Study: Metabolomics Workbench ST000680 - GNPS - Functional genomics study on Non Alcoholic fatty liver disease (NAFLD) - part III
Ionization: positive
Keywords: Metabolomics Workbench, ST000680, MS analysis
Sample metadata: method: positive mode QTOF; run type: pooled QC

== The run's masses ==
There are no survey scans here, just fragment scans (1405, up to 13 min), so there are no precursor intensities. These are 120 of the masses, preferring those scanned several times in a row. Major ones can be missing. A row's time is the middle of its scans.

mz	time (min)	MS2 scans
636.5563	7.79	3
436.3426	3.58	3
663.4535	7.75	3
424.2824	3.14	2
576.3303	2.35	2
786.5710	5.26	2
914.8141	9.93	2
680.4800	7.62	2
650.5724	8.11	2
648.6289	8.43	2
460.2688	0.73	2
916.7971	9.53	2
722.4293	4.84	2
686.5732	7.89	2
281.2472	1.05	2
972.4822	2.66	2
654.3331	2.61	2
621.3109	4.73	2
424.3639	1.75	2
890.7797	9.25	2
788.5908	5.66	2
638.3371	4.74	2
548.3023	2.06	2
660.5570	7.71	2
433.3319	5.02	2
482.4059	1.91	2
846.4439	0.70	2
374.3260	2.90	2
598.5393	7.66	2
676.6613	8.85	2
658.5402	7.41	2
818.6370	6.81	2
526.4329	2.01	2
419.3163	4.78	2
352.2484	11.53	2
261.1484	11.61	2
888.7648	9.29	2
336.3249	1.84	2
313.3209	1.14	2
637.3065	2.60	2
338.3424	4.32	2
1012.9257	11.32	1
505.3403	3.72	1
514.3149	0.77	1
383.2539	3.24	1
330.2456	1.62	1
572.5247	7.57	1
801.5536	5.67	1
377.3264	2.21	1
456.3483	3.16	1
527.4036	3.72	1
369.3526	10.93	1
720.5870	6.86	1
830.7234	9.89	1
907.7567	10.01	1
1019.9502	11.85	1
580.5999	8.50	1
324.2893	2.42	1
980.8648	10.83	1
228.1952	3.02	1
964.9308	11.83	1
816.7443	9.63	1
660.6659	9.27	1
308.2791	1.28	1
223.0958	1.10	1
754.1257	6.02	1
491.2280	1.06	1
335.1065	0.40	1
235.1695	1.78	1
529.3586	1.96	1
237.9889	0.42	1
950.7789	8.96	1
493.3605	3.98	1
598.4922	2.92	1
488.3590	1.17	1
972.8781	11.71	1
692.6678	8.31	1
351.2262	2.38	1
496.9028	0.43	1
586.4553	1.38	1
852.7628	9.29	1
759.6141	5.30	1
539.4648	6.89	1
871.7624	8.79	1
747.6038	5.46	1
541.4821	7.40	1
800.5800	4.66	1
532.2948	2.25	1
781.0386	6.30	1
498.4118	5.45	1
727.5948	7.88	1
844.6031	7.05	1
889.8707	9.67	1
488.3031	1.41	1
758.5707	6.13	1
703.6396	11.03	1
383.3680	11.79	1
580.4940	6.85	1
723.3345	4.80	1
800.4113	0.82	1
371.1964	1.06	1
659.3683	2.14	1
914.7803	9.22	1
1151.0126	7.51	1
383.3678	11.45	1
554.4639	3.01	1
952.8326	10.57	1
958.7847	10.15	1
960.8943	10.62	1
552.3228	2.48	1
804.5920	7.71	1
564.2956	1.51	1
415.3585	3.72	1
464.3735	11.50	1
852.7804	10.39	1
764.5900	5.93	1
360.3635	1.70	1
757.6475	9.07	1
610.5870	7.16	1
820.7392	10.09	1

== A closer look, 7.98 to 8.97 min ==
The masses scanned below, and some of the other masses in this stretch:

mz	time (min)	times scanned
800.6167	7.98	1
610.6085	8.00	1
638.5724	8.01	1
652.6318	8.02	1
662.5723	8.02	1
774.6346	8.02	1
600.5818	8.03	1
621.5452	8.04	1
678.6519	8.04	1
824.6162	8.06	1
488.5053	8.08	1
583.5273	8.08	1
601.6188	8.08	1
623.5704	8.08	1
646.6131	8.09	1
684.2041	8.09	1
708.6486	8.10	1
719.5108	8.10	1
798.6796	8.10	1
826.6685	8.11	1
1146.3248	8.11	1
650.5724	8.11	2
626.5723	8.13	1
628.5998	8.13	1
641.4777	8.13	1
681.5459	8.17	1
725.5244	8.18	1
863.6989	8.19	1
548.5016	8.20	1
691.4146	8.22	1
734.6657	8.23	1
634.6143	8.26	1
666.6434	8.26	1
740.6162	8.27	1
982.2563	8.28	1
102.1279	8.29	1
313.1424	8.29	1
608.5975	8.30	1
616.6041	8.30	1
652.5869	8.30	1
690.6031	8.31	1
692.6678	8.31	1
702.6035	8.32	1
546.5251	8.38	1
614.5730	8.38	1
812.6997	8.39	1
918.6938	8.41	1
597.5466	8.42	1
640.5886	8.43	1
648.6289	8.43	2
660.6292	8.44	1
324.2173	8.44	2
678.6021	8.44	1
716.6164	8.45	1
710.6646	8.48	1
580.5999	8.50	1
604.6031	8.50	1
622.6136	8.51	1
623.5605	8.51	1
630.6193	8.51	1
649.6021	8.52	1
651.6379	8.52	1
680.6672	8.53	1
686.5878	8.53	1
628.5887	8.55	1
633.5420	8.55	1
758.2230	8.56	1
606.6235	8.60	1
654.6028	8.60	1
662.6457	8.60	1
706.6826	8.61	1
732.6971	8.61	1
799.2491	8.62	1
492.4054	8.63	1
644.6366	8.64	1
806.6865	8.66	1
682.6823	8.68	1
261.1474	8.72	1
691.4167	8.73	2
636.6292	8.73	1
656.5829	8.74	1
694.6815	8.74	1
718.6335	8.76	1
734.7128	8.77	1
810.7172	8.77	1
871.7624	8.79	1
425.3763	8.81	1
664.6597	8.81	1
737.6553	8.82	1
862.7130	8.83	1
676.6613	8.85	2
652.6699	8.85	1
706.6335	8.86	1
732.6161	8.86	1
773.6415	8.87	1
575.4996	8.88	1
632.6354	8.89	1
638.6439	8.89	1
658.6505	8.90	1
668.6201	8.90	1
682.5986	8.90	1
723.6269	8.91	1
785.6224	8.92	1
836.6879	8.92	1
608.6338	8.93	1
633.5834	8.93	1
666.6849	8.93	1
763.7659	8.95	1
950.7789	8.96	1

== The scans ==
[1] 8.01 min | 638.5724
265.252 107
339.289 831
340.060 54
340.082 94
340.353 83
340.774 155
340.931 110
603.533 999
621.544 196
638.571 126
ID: diacylglycerol; DG 18:1_18:1; C39H72O5; [M+NH4]+.
Fragment ions: 638.571 precursor; 621.544 C39H73O5+ (NH3 lost); 603.533 C39H71O4+ (H2O + NH3 lost); 339.289 C21H39O3+; 265.252 C18H33O+

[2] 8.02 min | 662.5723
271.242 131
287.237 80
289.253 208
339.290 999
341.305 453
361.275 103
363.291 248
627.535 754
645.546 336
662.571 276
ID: DG 38:4, C41H72O5, [M+NH4]+; diacylglycerol by its class-specific fragments.
Fragment ions: 662.571 precursor; 645.546 C41H73O5+ (NH3 lost); 627.535 C41H71O4+ (H2O + NH3 lost); 363.291 C23H39O3+; 361.275 C23H37O3+; 341.305 C21H41O3+; 339.290 C21H39O3+; 289.253 C20H33O+; 287.237 C20H31O+; 271.242 C20H31+

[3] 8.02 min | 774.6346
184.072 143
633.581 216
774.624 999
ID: [M+H]+ of PC O-36:1, C44H88NO7P. This scan alone may not settle the call.
Fragment ions: 633.581 C41H77O4+; 184.072 C5H15NO4P+

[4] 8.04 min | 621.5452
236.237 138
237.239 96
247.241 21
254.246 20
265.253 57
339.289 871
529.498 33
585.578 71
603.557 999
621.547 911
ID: Comes out with scan 1, and together they fit one molecule, C39H72O5, as [M+NH4]+ there and [M+H]+ here. So this ion is probably C39H73O5+.

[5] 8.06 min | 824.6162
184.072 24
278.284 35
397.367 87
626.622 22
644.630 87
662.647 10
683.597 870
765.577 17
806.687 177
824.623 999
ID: [M+H]+ of PE 42:4, C47H86NO8P (rule-based lipid annotation).
Fragment ions: 824.623 precursor; 683.597 C45H79O4+; 397.367 C25H49O3+

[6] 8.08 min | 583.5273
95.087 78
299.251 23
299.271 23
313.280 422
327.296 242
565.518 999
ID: Ion formula probably C36H71O5+.
Fragment ions: 565.518 C36H69O4+ (H2O lost)

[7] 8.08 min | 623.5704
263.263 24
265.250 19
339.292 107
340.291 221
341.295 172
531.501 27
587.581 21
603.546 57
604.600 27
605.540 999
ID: Ranked ion formulas (unconfirmed): C38H75N2O4+, score 0.11. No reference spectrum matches.

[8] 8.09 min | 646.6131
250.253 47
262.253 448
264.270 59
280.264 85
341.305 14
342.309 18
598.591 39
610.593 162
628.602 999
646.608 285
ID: Likely formula C42H79NO3 ([M+H]+, ion C42H80NO3+).
Fragment ions: 646.608 precursor; 628.602 C42H78NO2+ (H2O lost); 610.593 C42H76NO+ (2 H2O lost); 280.264 C18H34NO+; 264.270 C18H34N+; 262.253 C18H32N+; 250.253 C17H32N+

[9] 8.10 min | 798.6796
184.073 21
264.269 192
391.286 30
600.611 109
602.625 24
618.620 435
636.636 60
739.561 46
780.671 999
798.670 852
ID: C47H92NO8+ fits the precursor's mass; [M+H]+ of C47H91NO8. Structure not assigned.
Fragment ions: 780.671 C47H90NO7+ (H2O lost); 618.620 C41H80NO2+; 600.611 C41H78NO+; 264.269 C18H34N+

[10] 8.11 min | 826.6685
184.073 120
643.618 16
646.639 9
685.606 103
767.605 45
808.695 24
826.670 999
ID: ether phosphatidylcholine; PC O-40:3; C48H92NO7P; [M+H]+.
Fragment ions: 826.670 precursor; 184.073 C5H15NO4P+

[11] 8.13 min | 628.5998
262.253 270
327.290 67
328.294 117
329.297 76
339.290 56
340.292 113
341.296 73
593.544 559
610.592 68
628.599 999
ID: Ion formula probably C42H78NO2+. This ion alone may not settle the call.

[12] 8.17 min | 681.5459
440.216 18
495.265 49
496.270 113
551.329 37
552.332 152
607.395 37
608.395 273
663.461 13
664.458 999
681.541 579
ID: Ion formula probably C42H74NaO5+. This ion alone may not settle the call. Some main peaks are unassigned, so the spectrum may be mixed.

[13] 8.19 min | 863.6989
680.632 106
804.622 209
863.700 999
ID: Likely formula C49H97N2O6P ([M+Na]+, ion C49H97N2NaO6P+). Likely class: Sphingolipids.
Fragment ions: 863.700 precursor; 804.622 C46H88NNaO6P+ (C3H9N lost)

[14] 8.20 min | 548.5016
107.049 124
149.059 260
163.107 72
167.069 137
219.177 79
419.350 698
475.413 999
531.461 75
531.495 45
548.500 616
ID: [M+NH4]+ of C35H62O3; probably Irganox 1076, CCCCCCCCCCCCCCCCCCOC(=O)CCc1cc(C(C)(C)C)c(O)c(C(C)(C)C)c1 or a near isomer.
Fragment ions: 548.500 precursor; 475.413 C31H55O3+ (C4H11N lost); 419.350 C27H47O3+; 167.069 C9H11O3+; 149.059 C9H9O2+; 107.049 C7H7O+

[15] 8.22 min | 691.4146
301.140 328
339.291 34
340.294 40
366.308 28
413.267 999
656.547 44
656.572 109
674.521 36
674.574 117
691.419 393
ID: Likely formula C40H60O8 ([M+Na]+, ion C40H60NaO8+).
Fragment ions: 691.419 precursor; 301.140 C16H22NaO4+
Ranked candidates for C40H60O8 [M+Na]+: CCC(C)C(=O)c1c(O)c(CC=C(C)C)c(O)c(C(CCCCC(C)C)c2c(O)c(CC=C(C)C)c(O)c(C(O)C(C)CC)c2O)c1O (in silico) (0.18); not listed (0.82)

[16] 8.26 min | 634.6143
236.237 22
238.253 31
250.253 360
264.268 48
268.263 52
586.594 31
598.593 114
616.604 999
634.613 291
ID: Likely formula C41H79NO3 ([M+H]+, ion C41H80NO3+). Likely class: Sphingolipids.
Fragment ions: 634.613 precursor; 616.604 C41H78NO2+ (H2O lost); 598.593 C41H76NO+ (2 H2O lost); 268.263 C17H34NO+; 264.268 C18H34N+; 250.253 C17H32N+

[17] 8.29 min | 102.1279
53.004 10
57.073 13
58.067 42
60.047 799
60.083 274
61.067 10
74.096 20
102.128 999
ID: Ion formula probably C6H16N+.

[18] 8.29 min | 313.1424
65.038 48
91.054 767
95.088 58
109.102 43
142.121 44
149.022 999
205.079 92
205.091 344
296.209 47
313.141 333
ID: [M+H]+ of C19H20O4; a weak lead is Benzyl butyl phthalate, CCCCOC(=O)c1ccccc1C(=O)OCc1ccccc1 or something close to it. This scan alone may not settle the call.
Fragment ions: 313.141 precursor; 149.022 C8H5O3+; 91.054 C7H7+; 65.038 C5H5+

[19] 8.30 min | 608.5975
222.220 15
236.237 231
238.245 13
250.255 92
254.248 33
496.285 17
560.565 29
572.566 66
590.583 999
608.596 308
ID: Ion formula probably C39H78NO3+. This scan alone may not settle the call.

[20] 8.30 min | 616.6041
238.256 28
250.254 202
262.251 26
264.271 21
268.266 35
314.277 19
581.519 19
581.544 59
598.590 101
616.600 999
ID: Comes out with scan 16, and the two masses fit one molecule, C41H79NO3, as [M+H]+ there and [M+H-H2O]+ here. A weak lead: Cer 41:2;O2, C41H79NO3, [M+H-H2O]+. This scan alone may not settle the call.
Fragment ions: 616.600 precursor; 598.590 C41H76NO+ (H2O lost); 250.254 C17H32N+

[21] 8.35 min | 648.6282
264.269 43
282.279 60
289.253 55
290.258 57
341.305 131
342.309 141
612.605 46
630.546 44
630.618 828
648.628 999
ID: A weak lead: Cer 42:2;O2, C42H81NO3, [M+H]+.
Fragment ions: 648.628 precursor; 630.618 C42H80NO2+ (H2O lost); 612.605 C42H78NO+ (2 H2O lost); 341.305 C21H41O3+; 289.253 C20H33O+; 282.279 C18H36NO+; 264.269 C18H34N+

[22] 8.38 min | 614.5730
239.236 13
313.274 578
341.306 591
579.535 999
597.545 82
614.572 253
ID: Fragments are those of a diacylglycerol. Mass fits DG 16:0_18:0, C37H72O5, as [M+NH4]+.
Fragment ions: 614.572 precursor; 597.545 C37H73O5+ (NH3 lost); 579.535 C37H71O4+ (H2O + NH3 lost); 341.306 C21H41O3+; 313.274 C19H37O3+

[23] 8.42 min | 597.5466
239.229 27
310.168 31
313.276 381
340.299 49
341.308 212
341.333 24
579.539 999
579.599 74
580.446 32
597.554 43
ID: Comes out with scan 22, and together they fit one molecule, C37H72O5, as [M+NH4]+ there and [M+H]+ here. So this ion is probably C37H73O5+.

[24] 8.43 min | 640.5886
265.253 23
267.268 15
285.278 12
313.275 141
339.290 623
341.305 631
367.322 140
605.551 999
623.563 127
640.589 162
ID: DG 18:0_18:1, C39H74O5, [M+NH4]+; diacylglycerol by its class-specific fragments.
Fragment ions: 640.589 precursor; 623.563 C39H75O5+ (NH3 lost); 605.551 C39H73O4+ (H2O + NH3 lost); 367.322 C23H43O3+; 341.305 C21H41O3+; 339.290 C21H39O3+; 313.275 C19H37O3+

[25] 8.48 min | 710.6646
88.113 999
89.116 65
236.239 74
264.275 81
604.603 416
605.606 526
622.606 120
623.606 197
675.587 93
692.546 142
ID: Ion formula probably C44H88NO5+. This scan alone may not settle the call.

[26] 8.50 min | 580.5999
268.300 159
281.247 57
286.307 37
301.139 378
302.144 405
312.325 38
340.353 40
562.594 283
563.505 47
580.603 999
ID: Likely formula C38H77NO2 ([M+H]+, ion C38H78NO2+).

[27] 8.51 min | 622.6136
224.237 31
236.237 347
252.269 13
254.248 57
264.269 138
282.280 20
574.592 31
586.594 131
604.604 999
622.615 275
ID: A weak lead: Cer 40:1;O2, C40H79NO3, [M+H]+.
Fragment ions: 622.615 precursor; 604.604 C40H78NO2+ (H2O lost); 586.594 C40H76NO+ (2 H2O lost); 264.269 C18H34N+; 254.248 C16H32NO+; 236.237 C16H30N+

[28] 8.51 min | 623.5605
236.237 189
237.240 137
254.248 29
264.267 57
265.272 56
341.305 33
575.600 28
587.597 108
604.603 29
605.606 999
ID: Elutes with scan 24, and the two masses fit one molecule, C39H74O5, as [M+NH4]+ there and [M+H]+ here. The ion is then C39H75O5+.

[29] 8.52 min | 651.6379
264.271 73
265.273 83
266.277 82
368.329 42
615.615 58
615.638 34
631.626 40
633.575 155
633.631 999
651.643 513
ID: Ranked ion formulas (unconfirmed): C41H83N2O3+, score 0.83. If right, neutral C41H82N2O3, [M+H]+. Assuming C41H83N2O3+: assigned ions: 633.631 C41H81N2O2+, 615.615 C41H79N2O+. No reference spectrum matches.

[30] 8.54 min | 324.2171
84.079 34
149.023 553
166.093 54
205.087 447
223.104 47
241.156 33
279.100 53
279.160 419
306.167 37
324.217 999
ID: Ion formula probably C18H30NO4+. This scan alone may not settle the call.
Fragment ions: 324.217 precursor; 279.160 C16H23O4+ (C2H7N lost); 149.023 C8H5O3+

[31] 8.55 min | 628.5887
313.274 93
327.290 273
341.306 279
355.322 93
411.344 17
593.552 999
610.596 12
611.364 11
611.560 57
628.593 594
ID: DG 35:0, C38H74O5, [M+NH4]+; diacylglycerol by its class-specific fragments.
Fragment ions: 628.593 precursor; 611.560 C38H75O5+ (NH3 lost); 593.552 C38H73O4+ (H2O + NH3 lost); 355.322 C22H43O3+; 341.306 C21H41O3+; 327.290 C20H39O3+; 313.274 C19H37O3+

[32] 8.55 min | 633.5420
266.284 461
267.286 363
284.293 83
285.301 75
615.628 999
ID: Appears at about the same time as scan 31, and together they fit one molecule, C38H74O5, as [M+NH4]+ there and [M+Na]+ here. That would make the ion C38H74NaO5+.

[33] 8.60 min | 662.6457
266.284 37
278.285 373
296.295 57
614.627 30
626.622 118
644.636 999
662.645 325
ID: A weak lead: Cer 43:2;O2, C43H83NO3, [M+H]+.
Fragment ions: 662.645 precursor; 644.636 C43H82NO2+ (H2O lost); 626.622 C43H80NO+ (2 H2O lost); 296.295 C19H38NO+; 278.285 C19H36N+

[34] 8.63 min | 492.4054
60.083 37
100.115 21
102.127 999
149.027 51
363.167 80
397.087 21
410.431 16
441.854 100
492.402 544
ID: Ion formula probably C30H54NO4+. This scan alone may not settle the call.
Fragment ions: 492.402 precursor; 102.127 C6H16N+

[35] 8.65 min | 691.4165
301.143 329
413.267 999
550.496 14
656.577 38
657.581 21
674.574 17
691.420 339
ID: Likely formula C40H60O8 ([M+Na]+, ion C40H60NaO8+).
Fragment ions: 691.420 precursor; 301.143 C18H21O4+

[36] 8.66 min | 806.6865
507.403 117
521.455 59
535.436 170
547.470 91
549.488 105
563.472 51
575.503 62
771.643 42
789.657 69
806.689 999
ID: Ion formula probably C49H92NO7+.
Fragment ions: 806.689 precursor; 789.657 C49H89O7+ (NH3 lost); 575.503 C37H67O4+; 549.488 C35H65O4+; 547.470 C35H63O4+; 535.436 C33H59O5+; 521.455 C33H61O4+; 507.403 C31H55O5+

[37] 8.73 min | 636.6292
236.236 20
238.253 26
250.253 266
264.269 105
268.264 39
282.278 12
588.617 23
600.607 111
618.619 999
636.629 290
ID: A weak lead: Cer 41:1;O2, C41H81NO3, [M+H]+.
Fragment ions: 636.629 precursor; 618.619 C41H80NO2+ (H2O lost); 600.607 C41H78NO+ (2 H2O lost); 264.269 C18H34N+; 250.253 C17H32N+

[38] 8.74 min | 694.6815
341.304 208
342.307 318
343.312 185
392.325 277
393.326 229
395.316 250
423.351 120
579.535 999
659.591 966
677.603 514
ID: Reads as inorganic or metal-containing ion. This scan alone may not settle the call.

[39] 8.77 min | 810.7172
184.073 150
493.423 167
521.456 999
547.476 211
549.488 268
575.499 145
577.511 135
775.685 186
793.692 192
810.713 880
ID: Ion formula probably C49H96NO7+.
Fragment ions: 810.713 precursor; 793.692 C49H93O7+ (NH3 lost); 775.685 C49H91O6+ (H2O + NH3 lost); 549.488 C35H65O4+; 521.456 C33H61O4+; 493.423 C31H57O4+

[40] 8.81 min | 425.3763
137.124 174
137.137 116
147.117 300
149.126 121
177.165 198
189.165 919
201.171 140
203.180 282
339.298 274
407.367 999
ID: By mass alone: 147.117 C11H15+. No confident formula. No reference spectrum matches.

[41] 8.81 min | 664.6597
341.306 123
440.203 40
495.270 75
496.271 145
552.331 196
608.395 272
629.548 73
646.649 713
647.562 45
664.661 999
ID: A weak lead: Cer 43:1;O2, C43H85NO3, [M+H]+.
Fragment ions: 664.661 precursor; 646.649 C43H84NO2+ (H2O lost); 341.306 C21H41O3+

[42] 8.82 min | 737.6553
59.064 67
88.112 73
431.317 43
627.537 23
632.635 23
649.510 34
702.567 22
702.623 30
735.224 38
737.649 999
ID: Ion formula probably C48H85N2O3+. This ion alone may not settle the call.

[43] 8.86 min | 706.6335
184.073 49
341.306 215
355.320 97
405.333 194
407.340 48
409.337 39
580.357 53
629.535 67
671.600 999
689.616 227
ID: Likely formula C44H80O5 ([M+NH4]+, ion C44H84NO5+). This scan alone may not settle the call.
Fragment ions: 671.600 C44H79O4+ (H2O + NH3 lost); 355.320 C22H43O3+; 341.306 C21H41O3+

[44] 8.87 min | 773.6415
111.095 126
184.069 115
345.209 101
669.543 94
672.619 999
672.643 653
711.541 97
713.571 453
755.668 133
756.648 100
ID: Ion formula probably C47H85N2O6+. This ion alone may not settle the call.
Fragment ions: 713.571 C45H77O6+ (C2H8N2 lost); 672.643 C45H84O3+•; 672.619 C43H80N2O3+•; 669.543 C43H73O5+; 345.209 C24H27NO+•

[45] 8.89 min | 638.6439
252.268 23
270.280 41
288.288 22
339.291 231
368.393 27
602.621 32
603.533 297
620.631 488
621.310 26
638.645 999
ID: Ion formula C41H84NO3+; adduct and structure open. This scan alone may not settle the call.

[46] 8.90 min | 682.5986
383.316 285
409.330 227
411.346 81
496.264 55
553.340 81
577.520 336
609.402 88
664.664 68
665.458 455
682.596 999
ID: Ion formula C41H80NO6+; adduct and structure open. This scan alone may not settle the call.
Fragment ions: 682.596 precursor; 577.520 C37H69O4+; 411.346 C25H47O4+; 409.330 C25H45O4+; 383.316 C23H43O4+

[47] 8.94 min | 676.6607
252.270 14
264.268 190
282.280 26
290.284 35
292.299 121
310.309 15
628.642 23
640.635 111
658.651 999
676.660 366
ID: A weak lead: Cer 44:2;O2, C44H85NO3, [M+H]+.
Fragment ions: 676.660 precursor; 658.651 C44H84NO2+ (H2O lost); 640.635 C44H82NO+ (2 H2O lost); 292.299 C20H38N+; 264.268 C18H34N+

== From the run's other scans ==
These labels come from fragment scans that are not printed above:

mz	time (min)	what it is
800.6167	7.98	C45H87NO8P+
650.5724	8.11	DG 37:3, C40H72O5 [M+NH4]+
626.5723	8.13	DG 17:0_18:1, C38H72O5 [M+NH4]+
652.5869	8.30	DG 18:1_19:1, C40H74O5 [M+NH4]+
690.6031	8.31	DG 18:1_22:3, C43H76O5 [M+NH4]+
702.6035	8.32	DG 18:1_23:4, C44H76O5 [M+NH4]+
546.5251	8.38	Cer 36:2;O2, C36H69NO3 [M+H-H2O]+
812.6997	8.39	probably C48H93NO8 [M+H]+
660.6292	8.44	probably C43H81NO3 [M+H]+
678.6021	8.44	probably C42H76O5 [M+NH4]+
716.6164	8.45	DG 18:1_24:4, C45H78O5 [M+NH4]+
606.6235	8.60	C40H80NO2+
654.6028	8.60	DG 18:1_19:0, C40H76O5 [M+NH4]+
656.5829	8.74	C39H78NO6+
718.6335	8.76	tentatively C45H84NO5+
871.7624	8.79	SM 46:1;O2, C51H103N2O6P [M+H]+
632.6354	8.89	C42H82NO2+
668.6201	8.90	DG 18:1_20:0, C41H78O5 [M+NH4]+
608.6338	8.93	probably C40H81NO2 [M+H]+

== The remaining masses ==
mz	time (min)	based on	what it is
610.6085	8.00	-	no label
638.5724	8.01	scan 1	DG 18:1_18:1, C39H72O5 [M+NH4]+
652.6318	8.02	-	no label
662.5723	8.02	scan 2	DG 38:4, C41H72O5 [M+NH4]+
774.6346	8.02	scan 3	likely PC O-36:1, C44H88NO7P [M+H]+
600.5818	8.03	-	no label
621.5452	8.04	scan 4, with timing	probably [M+H]+ of the molecule that gives 638.5724 (DG 18:1_18:1)
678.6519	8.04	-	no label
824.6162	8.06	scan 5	PE 42:4, C47H86NO8P [M+H]+
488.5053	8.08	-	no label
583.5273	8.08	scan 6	tentatively C36H71O5+
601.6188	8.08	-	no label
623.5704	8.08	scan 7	no label
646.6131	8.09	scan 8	probably C42H79NO3 [M+H]+
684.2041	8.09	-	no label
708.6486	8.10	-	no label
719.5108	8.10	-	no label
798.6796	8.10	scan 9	probably C47H91NO8 [M+H]+
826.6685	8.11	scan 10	PC O-40:3, C48H92NO7P [M+H]+
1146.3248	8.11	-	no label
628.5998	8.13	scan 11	tentatively C42H78NO2+
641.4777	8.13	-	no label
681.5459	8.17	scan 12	tentatively C42H74NaO5+ (the spectrum may be mixed)
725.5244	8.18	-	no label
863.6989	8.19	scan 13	probably C49H97N2O6P [M+Na]+
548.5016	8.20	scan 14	likely Irganox 1076 or an isomer, C35H62O3 [M+NH4]+, usually a lab contaminant
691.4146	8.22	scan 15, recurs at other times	probably C40H60O8 [M+Na]+ (perhaps background, or a peak's tail)
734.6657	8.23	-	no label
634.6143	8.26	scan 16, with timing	probably [M+H]+ of the molecule that gives 616.6041 (tentatively Cer 41:2;O2)
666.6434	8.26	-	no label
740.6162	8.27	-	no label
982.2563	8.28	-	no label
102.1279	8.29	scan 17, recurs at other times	tentatively C6H16N+ (perhaps background, or a peak's tail)
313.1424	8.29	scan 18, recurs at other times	tentatively Benzyl butyl phthalate or an isomer, C19H20O4 [M+H]+, usually a lab contaminant (perhaps background, or a peak's tail)
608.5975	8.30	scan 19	tentatively C39H78NO3+
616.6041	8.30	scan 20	tentatively Cer 41:2;O2, C41H79NO3 [M+H-H2O]+
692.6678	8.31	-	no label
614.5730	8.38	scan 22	DG 16:0_18:0, C37H72O5 [M+NH4]+
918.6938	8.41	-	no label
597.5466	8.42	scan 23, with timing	probably [M+H]+ of the molecule that gives 614.5730 (DG 16:0_18:0)
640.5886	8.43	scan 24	DG 18:0_18:1, C39H74O5 [M+NH4]+
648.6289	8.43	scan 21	tentatively Cer 42:2;O2, C42H81NO3 [M+H]+
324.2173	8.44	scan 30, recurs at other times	tentatively C18H30NO4+ (perhaps background, or a peak's tail)
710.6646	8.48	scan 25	tentatively C44H88NO5+
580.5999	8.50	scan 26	probably C38H77NO2 [M+H]+
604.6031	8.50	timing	probably [M+H-H2O]+ of the molecule that gives 622.6136 (tentatively Cer 40:1;O2)
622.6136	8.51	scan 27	tentatively Cer 40:1;O2, C40H79NO3 [M+H]+
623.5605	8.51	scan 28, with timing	probably [M+H]+ of the molecule that gives 640.5886 (DG 18:0_18:1)
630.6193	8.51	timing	probably [M+H-H2O]+ of the molecule that gives 648.6289 (tentatively Cer 42:2;O2)
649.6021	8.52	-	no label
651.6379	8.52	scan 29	no label
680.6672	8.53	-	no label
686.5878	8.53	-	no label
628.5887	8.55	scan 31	DG 35:0, C38H74O5 [M+NH4]+
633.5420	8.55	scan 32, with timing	probably [M+Na]+ of the molecule that gives 628.5887 (DG 35:0)
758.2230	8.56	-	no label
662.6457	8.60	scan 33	tentatively Cer 43:2;O2, C43H83NO3 [M+H]+
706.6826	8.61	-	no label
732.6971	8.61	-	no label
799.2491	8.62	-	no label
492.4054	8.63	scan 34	tentatively C30H54NO4+
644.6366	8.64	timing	probably [M+H-H2O]+ of the molecule that gives 662.6457 (tentatively Cer 43:2;O2)
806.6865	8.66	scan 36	tentatively C49H92NO7+
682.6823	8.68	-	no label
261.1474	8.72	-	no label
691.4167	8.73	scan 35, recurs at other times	probably C40H60O8 [M+Na]+ (perhaps background, or a peak's tail)
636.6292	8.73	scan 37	tentatively Cer 41:1;O2, C41H81NO3 [M+H]+
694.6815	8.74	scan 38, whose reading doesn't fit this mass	no label
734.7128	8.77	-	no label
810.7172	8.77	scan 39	tentatively C49H96NO7+
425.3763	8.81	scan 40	no label
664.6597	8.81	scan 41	tentatively Cer 43:1;O2, C43H85NO3 [M+H]+
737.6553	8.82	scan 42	tentatively C48H85N2O3+
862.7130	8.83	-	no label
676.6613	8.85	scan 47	tentatively Cer 44:2;O2, C44H85NO3 [M+H]+
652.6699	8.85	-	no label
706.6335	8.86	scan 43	probably C44H80O5 [M+NH4]+
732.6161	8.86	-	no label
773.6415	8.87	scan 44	tentatively C47H85N2O6+
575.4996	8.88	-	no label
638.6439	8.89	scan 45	probably C41H84NO3+
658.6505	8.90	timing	probably [M+H-H2O]+ of the molecule that gives 676.6613 (tentatively Cer 44:2;O2)
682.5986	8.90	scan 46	probably C41H80NO6+
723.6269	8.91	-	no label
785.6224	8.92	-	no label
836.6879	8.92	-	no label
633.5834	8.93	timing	probably [M+H-H2O]+ of the molecule that gives 668.6201 (DG 18:1_20:0)
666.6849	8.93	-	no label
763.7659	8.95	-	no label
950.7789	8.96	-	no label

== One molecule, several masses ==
- At 8.01 min, 2 masses probably come from one molecule, DG 18:1_18:1 (C39H72O5): 638.5724 [M+NH4]+ and 621.5452 [M+H]+.
- At 8.30 min, 2 masses probably come from one molecule, tentatively Cer 41:2;O2 (C41H79NO3): 616.6041 [M+H-H2O]+ and 634.6143 [M+H]+.
- At 8.38 min, 2 masses probably come from one molecule, DG 16:0_18:0 (C37H72O5): 614.5730 [M+NH4]+ and 597.5466 [M+H]+.
- At 8.43 min, 2 masses probably come from one molecule, DG 18:0_18:1 (C39H74O5): 640.5886 [M+NH4]+ and 623.5605 [M+H]+.
- At 8.43 min, 2 masses probably come from one molecule, tentatively Cer 42:2;O2 (C42H81NO3): 648.6289 [M+H]+ and 630.6193 [M+H-H2O]+.
- At 8.51 min, 2 masses probably come from one molecule, tentatively Cer 40:1;O2 (C40H79NO3): 622.6136 [M+H]+ and 604.6031 [M+H-H2O]+.
- At 8.55 min, 2 masses probably come from one molecule, DG 35:0 (C38H74O5): 628.5887 [M+NH4]+ and 633.5420 [M+Na]+.
- At 8.60 min, 2 masses probably come from one molecule, tentatively Cer 43:2;O2 (C43H83NO3): 662.6457 [M+H]+ and 644.6366 [M+H-H2O]+.
- At 8.85 min, 2 masses probably come from one molecule, tentatively Cer 44:2;O2 (C44H85NO3): 676.6613 [M+H]+ and 658.6505 [M+H-H2O]+.
- At 8.90 min, 2 masses probably come from one molecule, DG 18:1_20:0 (C41H78O5): 668.6201 [M+NH4]+ and 633.5834 [M+H-H2O]+.